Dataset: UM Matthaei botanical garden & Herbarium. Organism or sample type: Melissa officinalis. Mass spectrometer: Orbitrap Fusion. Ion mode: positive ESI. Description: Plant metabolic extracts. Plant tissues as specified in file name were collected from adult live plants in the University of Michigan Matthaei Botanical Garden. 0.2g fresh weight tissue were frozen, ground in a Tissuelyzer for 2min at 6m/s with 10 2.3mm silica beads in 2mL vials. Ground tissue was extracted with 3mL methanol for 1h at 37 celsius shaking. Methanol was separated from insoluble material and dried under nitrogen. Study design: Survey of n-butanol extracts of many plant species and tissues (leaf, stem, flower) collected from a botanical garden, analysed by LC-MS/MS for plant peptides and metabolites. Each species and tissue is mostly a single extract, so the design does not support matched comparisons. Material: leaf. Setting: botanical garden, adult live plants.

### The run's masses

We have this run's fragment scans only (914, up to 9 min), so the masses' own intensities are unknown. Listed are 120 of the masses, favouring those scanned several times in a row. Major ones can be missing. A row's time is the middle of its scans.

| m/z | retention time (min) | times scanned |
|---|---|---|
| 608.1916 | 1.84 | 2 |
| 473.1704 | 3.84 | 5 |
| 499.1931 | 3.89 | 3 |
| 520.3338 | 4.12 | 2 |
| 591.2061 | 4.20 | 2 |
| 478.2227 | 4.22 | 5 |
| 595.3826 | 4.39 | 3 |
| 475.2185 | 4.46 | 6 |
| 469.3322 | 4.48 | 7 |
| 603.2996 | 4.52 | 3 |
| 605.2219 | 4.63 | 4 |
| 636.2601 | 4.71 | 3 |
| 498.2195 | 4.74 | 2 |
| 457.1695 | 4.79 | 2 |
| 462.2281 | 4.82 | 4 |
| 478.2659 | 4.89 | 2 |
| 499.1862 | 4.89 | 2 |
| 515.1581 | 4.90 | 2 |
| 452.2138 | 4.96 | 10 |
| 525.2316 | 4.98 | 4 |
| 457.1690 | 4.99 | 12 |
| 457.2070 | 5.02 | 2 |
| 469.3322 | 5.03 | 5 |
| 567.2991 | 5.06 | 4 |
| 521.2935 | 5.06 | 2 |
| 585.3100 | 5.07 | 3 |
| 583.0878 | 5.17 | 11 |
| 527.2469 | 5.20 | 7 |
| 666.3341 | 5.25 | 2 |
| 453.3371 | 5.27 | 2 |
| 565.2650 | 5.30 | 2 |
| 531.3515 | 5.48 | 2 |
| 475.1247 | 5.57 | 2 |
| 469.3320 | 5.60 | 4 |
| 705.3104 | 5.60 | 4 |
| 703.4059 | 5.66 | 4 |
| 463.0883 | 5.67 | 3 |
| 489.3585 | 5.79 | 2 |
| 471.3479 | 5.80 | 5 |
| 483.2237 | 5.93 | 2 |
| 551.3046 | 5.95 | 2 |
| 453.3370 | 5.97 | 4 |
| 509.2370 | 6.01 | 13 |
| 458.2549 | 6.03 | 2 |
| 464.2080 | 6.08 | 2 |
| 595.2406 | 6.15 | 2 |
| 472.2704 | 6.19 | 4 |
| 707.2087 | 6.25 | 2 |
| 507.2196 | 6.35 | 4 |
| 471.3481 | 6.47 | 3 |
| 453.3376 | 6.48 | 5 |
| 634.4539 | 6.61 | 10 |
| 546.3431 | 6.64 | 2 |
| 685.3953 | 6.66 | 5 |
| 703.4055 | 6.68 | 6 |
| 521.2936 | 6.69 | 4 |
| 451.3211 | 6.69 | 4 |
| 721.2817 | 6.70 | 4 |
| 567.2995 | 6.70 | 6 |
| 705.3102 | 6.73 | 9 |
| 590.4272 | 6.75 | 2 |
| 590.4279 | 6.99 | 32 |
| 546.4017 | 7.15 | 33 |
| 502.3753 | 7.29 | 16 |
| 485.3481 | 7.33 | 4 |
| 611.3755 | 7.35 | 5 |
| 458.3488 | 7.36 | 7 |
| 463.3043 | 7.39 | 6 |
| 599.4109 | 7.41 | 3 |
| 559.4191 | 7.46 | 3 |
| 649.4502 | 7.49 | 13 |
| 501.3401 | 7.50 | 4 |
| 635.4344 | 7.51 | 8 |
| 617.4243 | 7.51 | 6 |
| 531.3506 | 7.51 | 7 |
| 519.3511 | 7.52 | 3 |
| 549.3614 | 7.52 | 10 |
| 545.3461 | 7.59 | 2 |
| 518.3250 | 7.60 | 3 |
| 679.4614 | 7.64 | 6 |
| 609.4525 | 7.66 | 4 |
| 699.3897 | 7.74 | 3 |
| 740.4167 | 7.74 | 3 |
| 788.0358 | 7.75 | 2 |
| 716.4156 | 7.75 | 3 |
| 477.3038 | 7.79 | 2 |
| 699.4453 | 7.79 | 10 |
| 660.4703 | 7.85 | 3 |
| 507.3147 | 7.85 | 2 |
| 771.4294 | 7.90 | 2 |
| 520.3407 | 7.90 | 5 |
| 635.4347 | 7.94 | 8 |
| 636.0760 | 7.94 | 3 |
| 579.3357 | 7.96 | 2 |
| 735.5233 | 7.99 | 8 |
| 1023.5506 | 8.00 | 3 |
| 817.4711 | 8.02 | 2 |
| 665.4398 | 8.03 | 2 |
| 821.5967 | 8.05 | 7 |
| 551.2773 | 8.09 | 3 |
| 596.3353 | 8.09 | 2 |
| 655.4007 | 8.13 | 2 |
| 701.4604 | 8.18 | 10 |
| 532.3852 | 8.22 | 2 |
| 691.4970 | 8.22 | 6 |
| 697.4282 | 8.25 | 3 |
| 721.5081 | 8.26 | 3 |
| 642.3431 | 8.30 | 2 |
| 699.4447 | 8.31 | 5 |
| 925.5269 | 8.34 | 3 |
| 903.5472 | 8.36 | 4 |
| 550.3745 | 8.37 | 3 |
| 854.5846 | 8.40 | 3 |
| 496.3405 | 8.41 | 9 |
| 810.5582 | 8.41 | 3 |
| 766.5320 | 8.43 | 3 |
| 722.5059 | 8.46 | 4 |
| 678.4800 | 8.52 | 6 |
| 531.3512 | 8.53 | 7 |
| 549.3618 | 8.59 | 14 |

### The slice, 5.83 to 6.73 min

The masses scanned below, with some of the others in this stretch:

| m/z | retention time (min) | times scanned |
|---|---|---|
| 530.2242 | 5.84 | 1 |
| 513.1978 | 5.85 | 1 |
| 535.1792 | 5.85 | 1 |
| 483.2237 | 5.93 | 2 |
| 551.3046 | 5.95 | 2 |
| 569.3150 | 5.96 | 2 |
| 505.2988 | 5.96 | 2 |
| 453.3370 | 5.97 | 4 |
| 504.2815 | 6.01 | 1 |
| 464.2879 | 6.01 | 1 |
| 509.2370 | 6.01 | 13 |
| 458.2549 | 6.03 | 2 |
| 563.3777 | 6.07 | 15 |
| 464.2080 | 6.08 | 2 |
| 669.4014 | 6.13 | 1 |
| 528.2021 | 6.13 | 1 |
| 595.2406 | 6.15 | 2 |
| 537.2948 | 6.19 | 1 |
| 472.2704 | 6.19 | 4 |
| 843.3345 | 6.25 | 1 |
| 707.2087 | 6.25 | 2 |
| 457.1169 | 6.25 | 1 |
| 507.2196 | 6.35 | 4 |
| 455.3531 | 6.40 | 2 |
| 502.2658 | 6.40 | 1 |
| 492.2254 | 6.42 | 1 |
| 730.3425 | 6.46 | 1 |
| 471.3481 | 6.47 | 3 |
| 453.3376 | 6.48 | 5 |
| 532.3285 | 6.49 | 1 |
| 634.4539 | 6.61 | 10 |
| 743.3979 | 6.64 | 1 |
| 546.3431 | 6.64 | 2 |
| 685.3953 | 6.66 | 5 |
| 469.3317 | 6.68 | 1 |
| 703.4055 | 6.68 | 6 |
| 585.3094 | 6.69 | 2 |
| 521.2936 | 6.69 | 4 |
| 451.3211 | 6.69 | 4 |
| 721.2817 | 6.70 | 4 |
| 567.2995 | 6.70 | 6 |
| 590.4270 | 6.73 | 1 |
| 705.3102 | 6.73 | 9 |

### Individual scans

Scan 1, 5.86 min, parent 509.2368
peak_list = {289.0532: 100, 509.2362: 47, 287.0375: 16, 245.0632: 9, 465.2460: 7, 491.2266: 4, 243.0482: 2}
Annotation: Ion C24H38NaO10+, likely [M+Na]+ of C24H38O10; structure open.
Annotated peaks: 245.0632 C8H14NaO7+; 287.0375 C9H12NaO9+; 289.0532 C9H14NaO9+; 465.2460 C23H38NaO8+; 509.2362 C24H38NaO10+ precursor

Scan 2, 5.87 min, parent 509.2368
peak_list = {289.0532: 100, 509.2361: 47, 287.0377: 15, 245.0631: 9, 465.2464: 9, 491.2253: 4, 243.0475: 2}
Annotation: Ion C24H38NaO10+, likely [M+Na]+ of C24H38O10; structure open.
Annotated peaks: 245.0631 C8H14NaO7+; 287.0377 C9H12NaO9+; 289.0532 C9H14NaO9+; 465.2464 C23H38NaO8+; 509.2361 C24H38NaO10+ precursor

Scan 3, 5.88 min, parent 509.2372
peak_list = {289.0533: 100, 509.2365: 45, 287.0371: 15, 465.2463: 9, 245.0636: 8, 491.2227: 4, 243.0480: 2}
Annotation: Ion C24H38NaO10+, likely [M+Na]+ of C24H38O10; structure open.
Annotated peaks: 245.0636 C8H14NaO7+; 287.0371 C9H12NaO9+; 289.0533 C9H14NaO9+; 465.2463 C23H38NaO8+; 509.2365 C24H38NaO10+ precursor

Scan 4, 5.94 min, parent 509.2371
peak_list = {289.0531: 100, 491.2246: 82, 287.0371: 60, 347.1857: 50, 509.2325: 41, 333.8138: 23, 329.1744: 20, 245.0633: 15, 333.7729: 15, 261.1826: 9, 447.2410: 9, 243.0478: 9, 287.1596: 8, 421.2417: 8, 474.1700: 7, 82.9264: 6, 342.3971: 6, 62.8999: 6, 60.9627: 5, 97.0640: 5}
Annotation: Ion C24H38NaO10+, likely [M+Na]+ of C24H38O10; structure open.
Annotated peaks: 97.0640 C6H9O+; 243.0478 C8H12NaO7+; 245.0633 C8H14NaO7+; 261.1826 C15H26NaO2+; 287.0371 C9H12NaO9+; 289.0531 C9H14NaO9+; 347.1857 C20H27O5+; 491.2246 C24H36NaO9+; 509.2325 C24H38NaO10+ precursor

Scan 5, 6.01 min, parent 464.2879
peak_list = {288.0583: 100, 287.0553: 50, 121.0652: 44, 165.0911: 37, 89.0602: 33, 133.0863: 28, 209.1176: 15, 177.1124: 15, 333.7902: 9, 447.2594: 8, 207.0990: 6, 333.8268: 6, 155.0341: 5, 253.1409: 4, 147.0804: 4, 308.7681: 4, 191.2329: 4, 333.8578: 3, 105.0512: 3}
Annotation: Low-mass fragments fit 133.0863 C6H13O3+, 121.0652 C8H9O+, 89.0602 C4H9O2+. No confident formula. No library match.

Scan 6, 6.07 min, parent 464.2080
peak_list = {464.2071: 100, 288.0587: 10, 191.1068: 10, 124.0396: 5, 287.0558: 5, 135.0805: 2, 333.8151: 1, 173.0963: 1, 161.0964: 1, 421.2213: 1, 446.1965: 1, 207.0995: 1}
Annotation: Tentative composition C27H30NO6+. This scan alone may not settle the call.
Annotated peaks: 124.0396 C6H6NO2+; 135.0805 C9H11O+; 161.0964 C11H13O+; 173.0963 C12H13O+; 191.1068 C12H15O2+; 287.0558 C15H11O6+; 446.1965 C27H28NO5+; 464.2071 C27H30NO6+ precursor

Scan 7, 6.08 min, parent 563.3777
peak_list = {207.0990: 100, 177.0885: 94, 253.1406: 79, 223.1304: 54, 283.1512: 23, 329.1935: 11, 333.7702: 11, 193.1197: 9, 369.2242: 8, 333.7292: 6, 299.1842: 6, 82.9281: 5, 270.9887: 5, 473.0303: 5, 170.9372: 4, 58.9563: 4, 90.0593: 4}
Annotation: Ranked ion formulas (unconfirmed): C27H56NaO10+ 0.12. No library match.

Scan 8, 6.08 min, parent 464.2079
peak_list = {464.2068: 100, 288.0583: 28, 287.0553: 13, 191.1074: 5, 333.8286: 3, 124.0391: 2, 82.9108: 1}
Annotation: Tentative composition C27H30NO6+. This scan alone may not settle the call.

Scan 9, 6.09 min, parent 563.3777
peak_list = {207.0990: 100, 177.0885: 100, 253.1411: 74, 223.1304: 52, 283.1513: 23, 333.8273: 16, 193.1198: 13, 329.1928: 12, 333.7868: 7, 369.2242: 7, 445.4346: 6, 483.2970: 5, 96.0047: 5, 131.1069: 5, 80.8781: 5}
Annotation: Ranked ion formulas (unconfirmed): C27H56NaO10+ 0.12. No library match.

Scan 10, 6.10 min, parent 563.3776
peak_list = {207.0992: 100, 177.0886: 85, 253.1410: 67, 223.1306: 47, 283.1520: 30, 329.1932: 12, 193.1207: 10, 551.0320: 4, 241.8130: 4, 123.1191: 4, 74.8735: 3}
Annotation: Ranked ion formulas (unconfirmed): C27H56NaO10+ 0.36. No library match.

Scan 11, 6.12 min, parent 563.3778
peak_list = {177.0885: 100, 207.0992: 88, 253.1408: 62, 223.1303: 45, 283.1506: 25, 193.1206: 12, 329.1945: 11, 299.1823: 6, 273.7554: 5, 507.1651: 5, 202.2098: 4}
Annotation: Ranked ion formulas (unconfirmed): C27H56NaO10+ 0.10. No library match.

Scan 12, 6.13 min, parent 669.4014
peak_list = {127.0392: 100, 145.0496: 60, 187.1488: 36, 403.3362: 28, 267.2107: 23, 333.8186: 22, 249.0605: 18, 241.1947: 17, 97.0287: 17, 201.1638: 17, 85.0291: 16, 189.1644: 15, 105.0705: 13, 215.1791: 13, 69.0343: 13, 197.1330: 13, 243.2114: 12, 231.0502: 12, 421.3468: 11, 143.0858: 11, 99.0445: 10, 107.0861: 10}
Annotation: Low-mass fragments fit 143.0858 C11H11+, 127.0392 C6H7O3+, 107.0861 C8H11+, 105.0705 C8H9+, 99.0445 C5H7O2+, 97.0287 C5H5O2+, 85.0291 C4H5O2+, 69.0343 C4H5O+. Ranked ion formulas (unconfirmed): C39H57O9+ 0.21. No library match.

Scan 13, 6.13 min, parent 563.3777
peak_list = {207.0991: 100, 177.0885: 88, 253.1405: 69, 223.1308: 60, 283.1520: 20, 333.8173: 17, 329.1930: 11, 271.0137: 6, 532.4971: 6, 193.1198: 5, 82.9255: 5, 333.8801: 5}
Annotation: Ranked ion formulas (unconfirmed): C27H56NaO10+ 0.11. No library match.

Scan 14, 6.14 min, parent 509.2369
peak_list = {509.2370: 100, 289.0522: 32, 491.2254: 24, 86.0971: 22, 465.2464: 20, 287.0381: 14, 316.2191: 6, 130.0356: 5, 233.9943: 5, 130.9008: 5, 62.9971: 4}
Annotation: Neutral losses: H2O to 491.2254, CO2 to 465.2464. Low-mass fragments fit 86.0971 C5H12N+. Ranked ion formulas (unconfirmed): C25H32F3N4O4+ 0.12. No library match.

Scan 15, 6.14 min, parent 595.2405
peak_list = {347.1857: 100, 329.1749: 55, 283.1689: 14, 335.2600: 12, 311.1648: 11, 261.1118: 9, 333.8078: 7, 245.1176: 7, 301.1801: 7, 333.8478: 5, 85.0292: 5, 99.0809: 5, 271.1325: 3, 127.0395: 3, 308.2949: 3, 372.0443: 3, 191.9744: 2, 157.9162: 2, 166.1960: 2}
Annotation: Ion C29H39O13+, likely [M+H]+ of C29H38O13; structure open.
Annotated peaks: 85.0292 C4H5O2+; 99.0809 C6H11O+; 245.1176 C15H17O3+; 261.1118 C15H17O4+; 283.1689 C19H23O2+; 301.1801 C19H25O3+; 311.1648 C20H23O3+; 329.1749 C20H25O4+; 335.2600 C21H35O3+; 347.1857 C20H27O5+

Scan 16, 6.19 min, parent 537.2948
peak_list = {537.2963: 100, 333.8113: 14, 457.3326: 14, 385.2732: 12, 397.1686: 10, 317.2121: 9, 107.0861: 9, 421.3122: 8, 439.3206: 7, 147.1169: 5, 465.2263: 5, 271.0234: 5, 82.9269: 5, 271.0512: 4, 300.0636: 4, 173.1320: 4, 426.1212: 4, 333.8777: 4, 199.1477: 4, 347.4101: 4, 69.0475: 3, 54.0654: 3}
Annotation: Low-mass fragments fit 173.1320 C13H17+, 147.1169 C11H15+, 107.0861 C8H11+. No confident formula. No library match.

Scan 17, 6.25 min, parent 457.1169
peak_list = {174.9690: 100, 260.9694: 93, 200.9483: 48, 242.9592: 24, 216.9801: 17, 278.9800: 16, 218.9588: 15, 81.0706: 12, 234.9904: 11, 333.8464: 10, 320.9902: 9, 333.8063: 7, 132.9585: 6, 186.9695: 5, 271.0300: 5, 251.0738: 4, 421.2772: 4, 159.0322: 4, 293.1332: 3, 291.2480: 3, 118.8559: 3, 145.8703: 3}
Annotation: Low-mass fragments fit 81.0706 C6H9+. Ranked ion formulas (unconfirmed): C20H25O10S+ 0.38. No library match.

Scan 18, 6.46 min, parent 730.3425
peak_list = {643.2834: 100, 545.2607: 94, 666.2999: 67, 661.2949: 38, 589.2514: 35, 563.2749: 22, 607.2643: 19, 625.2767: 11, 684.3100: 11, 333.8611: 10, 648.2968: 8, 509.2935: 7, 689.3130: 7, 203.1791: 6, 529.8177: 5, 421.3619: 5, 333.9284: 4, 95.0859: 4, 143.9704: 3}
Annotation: Ranked ion formulas (unconfirmed): C31H57NO16P+ 0.10. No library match.

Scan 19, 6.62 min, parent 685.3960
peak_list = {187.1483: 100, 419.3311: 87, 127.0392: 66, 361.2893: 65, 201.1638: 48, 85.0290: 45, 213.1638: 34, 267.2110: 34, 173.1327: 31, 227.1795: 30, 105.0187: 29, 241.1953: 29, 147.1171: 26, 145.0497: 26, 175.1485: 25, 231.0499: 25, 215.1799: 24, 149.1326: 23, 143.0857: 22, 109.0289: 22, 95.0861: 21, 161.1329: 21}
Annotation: Tentative composition C39H57O10+. Another ion of the same compound would help confirm this.
Annotated peaks: 85.0290 C4H5O2+; 95.0861 C7H11+; 105.0187 C3H5O4+; 109.0289 C6H5O2+; 127.0392 C6H7O3+; 143.0857 C11H11+; 145.0497 C6H9O4+; 147.1171 C11H15+; 149.1326 C11H17+; 161.1329 C12H17+; 173.1327 C13H17+; 175.1485 C13H19+; 187.1483 C14H19+; 201.1638 C15H21+; 213.1638 C16H21+; 215.1799 C16H23+; 227.1795 C17H23+; 231.0499 C9H11O7+; 241.1953 C18H25+; 267.2110 C20H27+; 361.2893 C27H37+; 419.3311 C30H43O+

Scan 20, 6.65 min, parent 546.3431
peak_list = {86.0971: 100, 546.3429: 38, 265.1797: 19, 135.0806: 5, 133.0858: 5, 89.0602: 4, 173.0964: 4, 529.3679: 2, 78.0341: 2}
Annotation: Tentative composition C31H48NO7+.
Annotated peaks: 86.0971 C5H12N+; 135.0806 C9H11O+; 265.1797 C16H25O3+; 546.3429 C31H48NO7+ precursor

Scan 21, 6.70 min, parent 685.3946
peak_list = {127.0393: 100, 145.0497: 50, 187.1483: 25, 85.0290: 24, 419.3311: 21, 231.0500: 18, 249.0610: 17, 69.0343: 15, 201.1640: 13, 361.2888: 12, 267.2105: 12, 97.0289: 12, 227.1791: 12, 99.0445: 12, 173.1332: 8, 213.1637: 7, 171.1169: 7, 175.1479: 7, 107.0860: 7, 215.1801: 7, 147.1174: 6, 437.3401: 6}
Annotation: Composition C39H57O10+; not identified further. Another ion of the same compound would help confirm this.
Annotated peaks: 69.0343 C4H5O+; 85.0290 C4H5O2+; 97.0289 C5H5O2+; 99.0445 C5H7O2+; 107.0860 C8H11+; 127.0393 C6H7O3+; 145.0497 C6H9O4+; 147.1174 C11H15+; 171.1169 C13H15+; 173.1332 C13H17+; 175.1479 C13H19+; 187.1483 C14H19+; 201.1640 C15H21+; 213.1637 C16H21+; 215.1801 C16H23+; 227.1791 C17H23+; 231.0500 C9H11O7+; 249.0610 C9H13O8+; 267.2105 C20H27+; 361.2888 C27H37+; 419.3311 C30H43O+; 437.3401 C30H45O2+

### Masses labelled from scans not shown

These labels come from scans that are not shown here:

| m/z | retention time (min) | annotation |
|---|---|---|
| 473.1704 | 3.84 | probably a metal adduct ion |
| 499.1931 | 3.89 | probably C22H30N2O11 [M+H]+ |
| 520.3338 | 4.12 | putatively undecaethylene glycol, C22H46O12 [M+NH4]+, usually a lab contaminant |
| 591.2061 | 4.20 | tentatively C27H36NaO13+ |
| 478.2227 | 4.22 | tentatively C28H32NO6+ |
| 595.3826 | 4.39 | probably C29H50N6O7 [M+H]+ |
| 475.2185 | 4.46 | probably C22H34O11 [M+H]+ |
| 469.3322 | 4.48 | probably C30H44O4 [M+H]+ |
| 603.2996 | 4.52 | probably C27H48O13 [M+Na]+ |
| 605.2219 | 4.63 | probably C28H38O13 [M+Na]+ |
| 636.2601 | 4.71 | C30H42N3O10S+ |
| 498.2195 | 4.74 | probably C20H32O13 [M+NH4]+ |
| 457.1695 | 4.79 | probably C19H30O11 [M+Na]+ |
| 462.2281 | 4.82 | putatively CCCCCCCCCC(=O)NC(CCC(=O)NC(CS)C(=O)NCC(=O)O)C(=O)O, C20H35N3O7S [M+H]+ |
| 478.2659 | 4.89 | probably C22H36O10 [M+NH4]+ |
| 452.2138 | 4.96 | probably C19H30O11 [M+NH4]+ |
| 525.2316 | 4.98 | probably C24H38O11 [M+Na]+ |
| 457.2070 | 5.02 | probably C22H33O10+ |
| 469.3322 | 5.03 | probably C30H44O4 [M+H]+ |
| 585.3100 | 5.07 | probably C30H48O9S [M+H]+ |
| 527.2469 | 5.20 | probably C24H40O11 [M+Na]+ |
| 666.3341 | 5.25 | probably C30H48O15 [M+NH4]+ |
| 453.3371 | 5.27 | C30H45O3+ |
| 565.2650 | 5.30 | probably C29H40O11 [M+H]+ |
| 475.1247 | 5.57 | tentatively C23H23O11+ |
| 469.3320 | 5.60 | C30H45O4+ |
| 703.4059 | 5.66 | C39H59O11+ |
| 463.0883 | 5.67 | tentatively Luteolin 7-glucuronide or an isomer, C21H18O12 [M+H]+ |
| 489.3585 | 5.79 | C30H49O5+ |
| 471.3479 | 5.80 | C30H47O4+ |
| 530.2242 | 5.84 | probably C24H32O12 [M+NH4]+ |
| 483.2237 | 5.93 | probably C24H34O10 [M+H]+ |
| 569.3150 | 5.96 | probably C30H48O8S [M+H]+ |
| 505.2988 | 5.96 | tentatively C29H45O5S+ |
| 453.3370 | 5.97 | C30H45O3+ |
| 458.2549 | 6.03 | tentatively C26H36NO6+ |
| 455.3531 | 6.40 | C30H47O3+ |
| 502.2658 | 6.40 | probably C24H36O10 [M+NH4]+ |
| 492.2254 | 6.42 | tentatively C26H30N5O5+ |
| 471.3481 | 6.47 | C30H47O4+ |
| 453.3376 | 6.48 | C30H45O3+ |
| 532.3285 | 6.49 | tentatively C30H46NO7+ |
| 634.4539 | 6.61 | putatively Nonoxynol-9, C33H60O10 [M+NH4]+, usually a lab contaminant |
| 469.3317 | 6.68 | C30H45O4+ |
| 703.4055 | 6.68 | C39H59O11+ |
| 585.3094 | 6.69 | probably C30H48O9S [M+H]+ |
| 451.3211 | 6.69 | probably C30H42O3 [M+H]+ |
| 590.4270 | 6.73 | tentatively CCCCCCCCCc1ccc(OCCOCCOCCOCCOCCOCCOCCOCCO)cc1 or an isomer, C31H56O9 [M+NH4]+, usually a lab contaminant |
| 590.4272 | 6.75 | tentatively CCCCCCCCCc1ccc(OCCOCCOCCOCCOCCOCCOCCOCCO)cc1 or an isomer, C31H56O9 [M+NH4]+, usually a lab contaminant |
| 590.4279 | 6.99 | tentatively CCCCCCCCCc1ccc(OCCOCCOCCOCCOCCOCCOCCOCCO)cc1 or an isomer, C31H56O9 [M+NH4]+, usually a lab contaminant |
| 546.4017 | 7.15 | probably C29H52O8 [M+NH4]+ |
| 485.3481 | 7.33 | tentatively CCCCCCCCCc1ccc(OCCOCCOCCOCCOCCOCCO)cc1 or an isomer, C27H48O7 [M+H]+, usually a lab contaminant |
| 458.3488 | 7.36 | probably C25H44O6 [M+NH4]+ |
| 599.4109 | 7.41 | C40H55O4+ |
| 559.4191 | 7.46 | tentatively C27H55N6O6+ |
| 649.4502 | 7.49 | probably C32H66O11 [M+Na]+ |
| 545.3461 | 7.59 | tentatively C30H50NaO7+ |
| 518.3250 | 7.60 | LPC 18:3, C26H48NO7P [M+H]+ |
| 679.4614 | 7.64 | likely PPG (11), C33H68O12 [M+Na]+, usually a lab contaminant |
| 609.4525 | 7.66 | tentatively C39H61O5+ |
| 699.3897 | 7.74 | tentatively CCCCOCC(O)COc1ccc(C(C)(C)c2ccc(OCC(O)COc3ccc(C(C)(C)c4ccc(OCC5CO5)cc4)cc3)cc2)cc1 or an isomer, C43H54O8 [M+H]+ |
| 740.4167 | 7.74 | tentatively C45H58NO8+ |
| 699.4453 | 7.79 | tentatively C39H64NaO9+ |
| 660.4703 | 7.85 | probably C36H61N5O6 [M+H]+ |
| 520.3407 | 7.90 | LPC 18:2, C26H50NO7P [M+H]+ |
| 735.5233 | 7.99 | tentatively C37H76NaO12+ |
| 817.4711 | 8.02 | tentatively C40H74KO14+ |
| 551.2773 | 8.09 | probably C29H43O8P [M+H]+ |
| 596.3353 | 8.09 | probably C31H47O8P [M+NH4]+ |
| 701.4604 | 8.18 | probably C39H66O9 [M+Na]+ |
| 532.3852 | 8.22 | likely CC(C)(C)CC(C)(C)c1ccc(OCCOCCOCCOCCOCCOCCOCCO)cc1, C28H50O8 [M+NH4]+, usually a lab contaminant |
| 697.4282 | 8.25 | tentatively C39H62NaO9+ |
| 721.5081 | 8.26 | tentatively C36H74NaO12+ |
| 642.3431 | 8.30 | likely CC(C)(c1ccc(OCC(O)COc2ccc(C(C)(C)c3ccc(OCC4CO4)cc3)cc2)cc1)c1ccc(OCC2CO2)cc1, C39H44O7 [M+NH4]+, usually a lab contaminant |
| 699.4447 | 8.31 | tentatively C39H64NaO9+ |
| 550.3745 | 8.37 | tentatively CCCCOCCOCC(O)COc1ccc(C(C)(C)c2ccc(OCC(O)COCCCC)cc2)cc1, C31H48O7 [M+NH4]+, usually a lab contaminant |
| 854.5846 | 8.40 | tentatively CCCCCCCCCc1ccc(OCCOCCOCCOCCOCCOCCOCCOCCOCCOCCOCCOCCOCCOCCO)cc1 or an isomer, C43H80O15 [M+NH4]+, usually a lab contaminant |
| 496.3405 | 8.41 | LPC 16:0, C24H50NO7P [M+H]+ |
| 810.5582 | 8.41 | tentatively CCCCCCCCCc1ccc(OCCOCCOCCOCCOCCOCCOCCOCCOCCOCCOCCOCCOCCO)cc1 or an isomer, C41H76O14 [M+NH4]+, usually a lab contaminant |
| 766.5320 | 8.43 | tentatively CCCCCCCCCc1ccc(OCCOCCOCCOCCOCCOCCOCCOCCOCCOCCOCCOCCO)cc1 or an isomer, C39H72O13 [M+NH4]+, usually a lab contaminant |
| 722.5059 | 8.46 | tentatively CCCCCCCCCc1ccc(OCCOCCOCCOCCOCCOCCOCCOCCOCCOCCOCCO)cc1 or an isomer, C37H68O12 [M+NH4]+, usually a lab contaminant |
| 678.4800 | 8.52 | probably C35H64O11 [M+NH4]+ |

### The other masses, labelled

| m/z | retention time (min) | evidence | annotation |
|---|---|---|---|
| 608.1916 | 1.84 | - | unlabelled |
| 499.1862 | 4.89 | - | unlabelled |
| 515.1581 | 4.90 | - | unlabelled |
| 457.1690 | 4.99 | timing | probably [M+Na]+ of the molecule that gives 452.2138 (C19H30O11) |
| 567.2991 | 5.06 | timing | probably [M+H-H2O]+ of the molecule that gives 585.3100 (C30H48O9S) |
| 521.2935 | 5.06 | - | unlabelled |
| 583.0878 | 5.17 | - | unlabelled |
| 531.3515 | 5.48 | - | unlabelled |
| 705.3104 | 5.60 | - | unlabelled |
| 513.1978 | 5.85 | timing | probably [M+H]+ of the molecule that gives 530.2242 (C24H32O12) |
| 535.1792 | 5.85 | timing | probably [M+Na]+ of the molecule that gives 530.2242 (C24H32O12) |
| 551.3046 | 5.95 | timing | probably [M+H-H2O]+ of the molecule that gives 569.3150 (C30H48O8S) |
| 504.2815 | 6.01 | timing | probably [M+NH4]+ of the molecule that gives 509.2370 (C24H38O10) |
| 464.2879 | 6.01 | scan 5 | unlabelled |
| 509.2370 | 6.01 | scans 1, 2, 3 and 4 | probably C24H38O10 [M+Na]+ |
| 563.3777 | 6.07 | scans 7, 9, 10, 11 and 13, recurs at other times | unlabelled (perhaps background, or a peak's tail) |
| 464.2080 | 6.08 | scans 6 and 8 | tentatively C27H30NO6+ |
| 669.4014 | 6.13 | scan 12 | unlabelled |
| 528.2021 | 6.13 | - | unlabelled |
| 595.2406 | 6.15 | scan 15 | probably C29H38O13 [M+H]+ |
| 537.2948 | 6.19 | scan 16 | unlabelled |
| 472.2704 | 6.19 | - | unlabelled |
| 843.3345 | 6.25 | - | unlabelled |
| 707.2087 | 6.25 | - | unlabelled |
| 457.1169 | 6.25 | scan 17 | unlabelled |
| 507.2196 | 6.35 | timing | probably [M+Na]+ of the molecule that gives 502.2658 (C24H36O10) |
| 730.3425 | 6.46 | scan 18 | unlabelled |
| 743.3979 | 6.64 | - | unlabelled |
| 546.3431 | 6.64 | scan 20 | tentatively C31H48NO7+ |
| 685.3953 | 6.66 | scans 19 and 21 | tentatively C39H57O10+ |
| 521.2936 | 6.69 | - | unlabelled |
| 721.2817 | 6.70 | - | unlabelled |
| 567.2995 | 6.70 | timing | probably [M+H-H2O]+ of the molecule that gives 585.3094 (C30H48O9S) |
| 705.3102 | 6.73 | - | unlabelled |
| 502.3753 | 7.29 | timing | probably [M+NH4]+ of the molecule that gives 485.3481 (tentatively CCCCCCCCCc1ccc(OCCOCCOCCOCCOCCOCCO)cc1 or an isomer), usually a lab contaminant |
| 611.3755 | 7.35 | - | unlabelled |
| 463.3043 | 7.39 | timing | probably [M+Na]+ of the molecule that gives 458.3488 (C25H44O6) |
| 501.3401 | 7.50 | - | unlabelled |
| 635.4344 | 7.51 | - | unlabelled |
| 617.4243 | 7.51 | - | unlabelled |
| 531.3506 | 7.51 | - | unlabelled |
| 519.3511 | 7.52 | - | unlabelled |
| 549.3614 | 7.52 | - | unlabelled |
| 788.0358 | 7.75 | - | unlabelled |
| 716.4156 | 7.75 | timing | probably [M+NH4]+ of the molecule that gives 699.3897 (C43H54O8) |
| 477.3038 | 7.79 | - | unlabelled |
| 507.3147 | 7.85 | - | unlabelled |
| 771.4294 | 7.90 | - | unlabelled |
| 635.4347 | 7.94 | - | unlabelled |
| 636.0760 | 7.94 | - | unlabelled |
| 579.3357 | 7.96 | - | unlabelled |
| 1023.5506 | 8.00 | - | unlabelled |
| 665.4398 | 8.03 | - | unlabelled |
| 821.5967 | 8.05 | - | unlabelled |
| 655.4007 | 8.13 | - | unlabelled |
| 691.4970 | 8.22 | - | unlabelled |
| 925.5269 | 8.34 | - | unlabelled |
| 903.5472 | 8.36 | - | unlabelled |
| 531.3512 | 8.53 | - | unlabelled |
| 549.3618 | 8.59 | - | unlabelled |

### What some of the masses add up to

- At 4.96 min, 2 masses probably come from one molecule, C19H30O11: 452.2138 [M+NH4]+ and 457.1690 [M+Na]+.
- At 5.07 min, 2 masses probably come from one molecule, C30H48O9S: 585.3100 [M+H]+ and 567.2991 [M+H-H2O]+.
- At 5.84 min, 3 masses probably come from one molecule, C24H32O12: 530.2242 [M+NH4]+, 513.1978 [M+H]+ and 535.1792 [M+Na]+.
- At 5.96 min, 2 masses probably come from one molecule, C30H48O8S: 569.3150 [M+H]+ and 551.3046 [M+H-H2O]+.
- At 6.01 min, 2 masses probably come from one molecule, C24H38O10: 509.2370 [M+Na]+ and 504.2815 [M+NH4]+.
- At 6.40 min, 2 masses probably come from one molecule, C24H36O10: 502.2658 [M+NH4]+ and 507.2196 [M+Na]+.
- At 6.69 min, 2 masses probably come from one molecule, C30H48O9S: 585.3094 [M+H]+ and 567.2995 [M+H-H2O]+.
- At 7.33 min, 2 masses probably come from one molecule, tentatively CCCCCCCCCc1ccc(OCCOCCOCCOCCOCCOCCO)cc1 or an isomer (C27H48O7), usually a lab contaminant: 485.3481 [M+H]+ and 502.3753 [M+NH4]+.
- At 7.36 min, 2 masses probably come from one molecule, C25H44O6: 458.3488 [M+NH4]+ and 463.3043 [M+Na]+.
- At 7.74 min, 2 masses probably come from one molecule, tentatively CCCCOCC(O)COc1ccc(C(C)(C)c2ccc(OCC(O)COc3ccc(C(C)(C)c4ccc(OCC5CO5)cc4)cc3)cc2)cc1 or an isomer (C43H54O8): 699.3897 [M+H]+ and 716.4156 [M+NH4]+.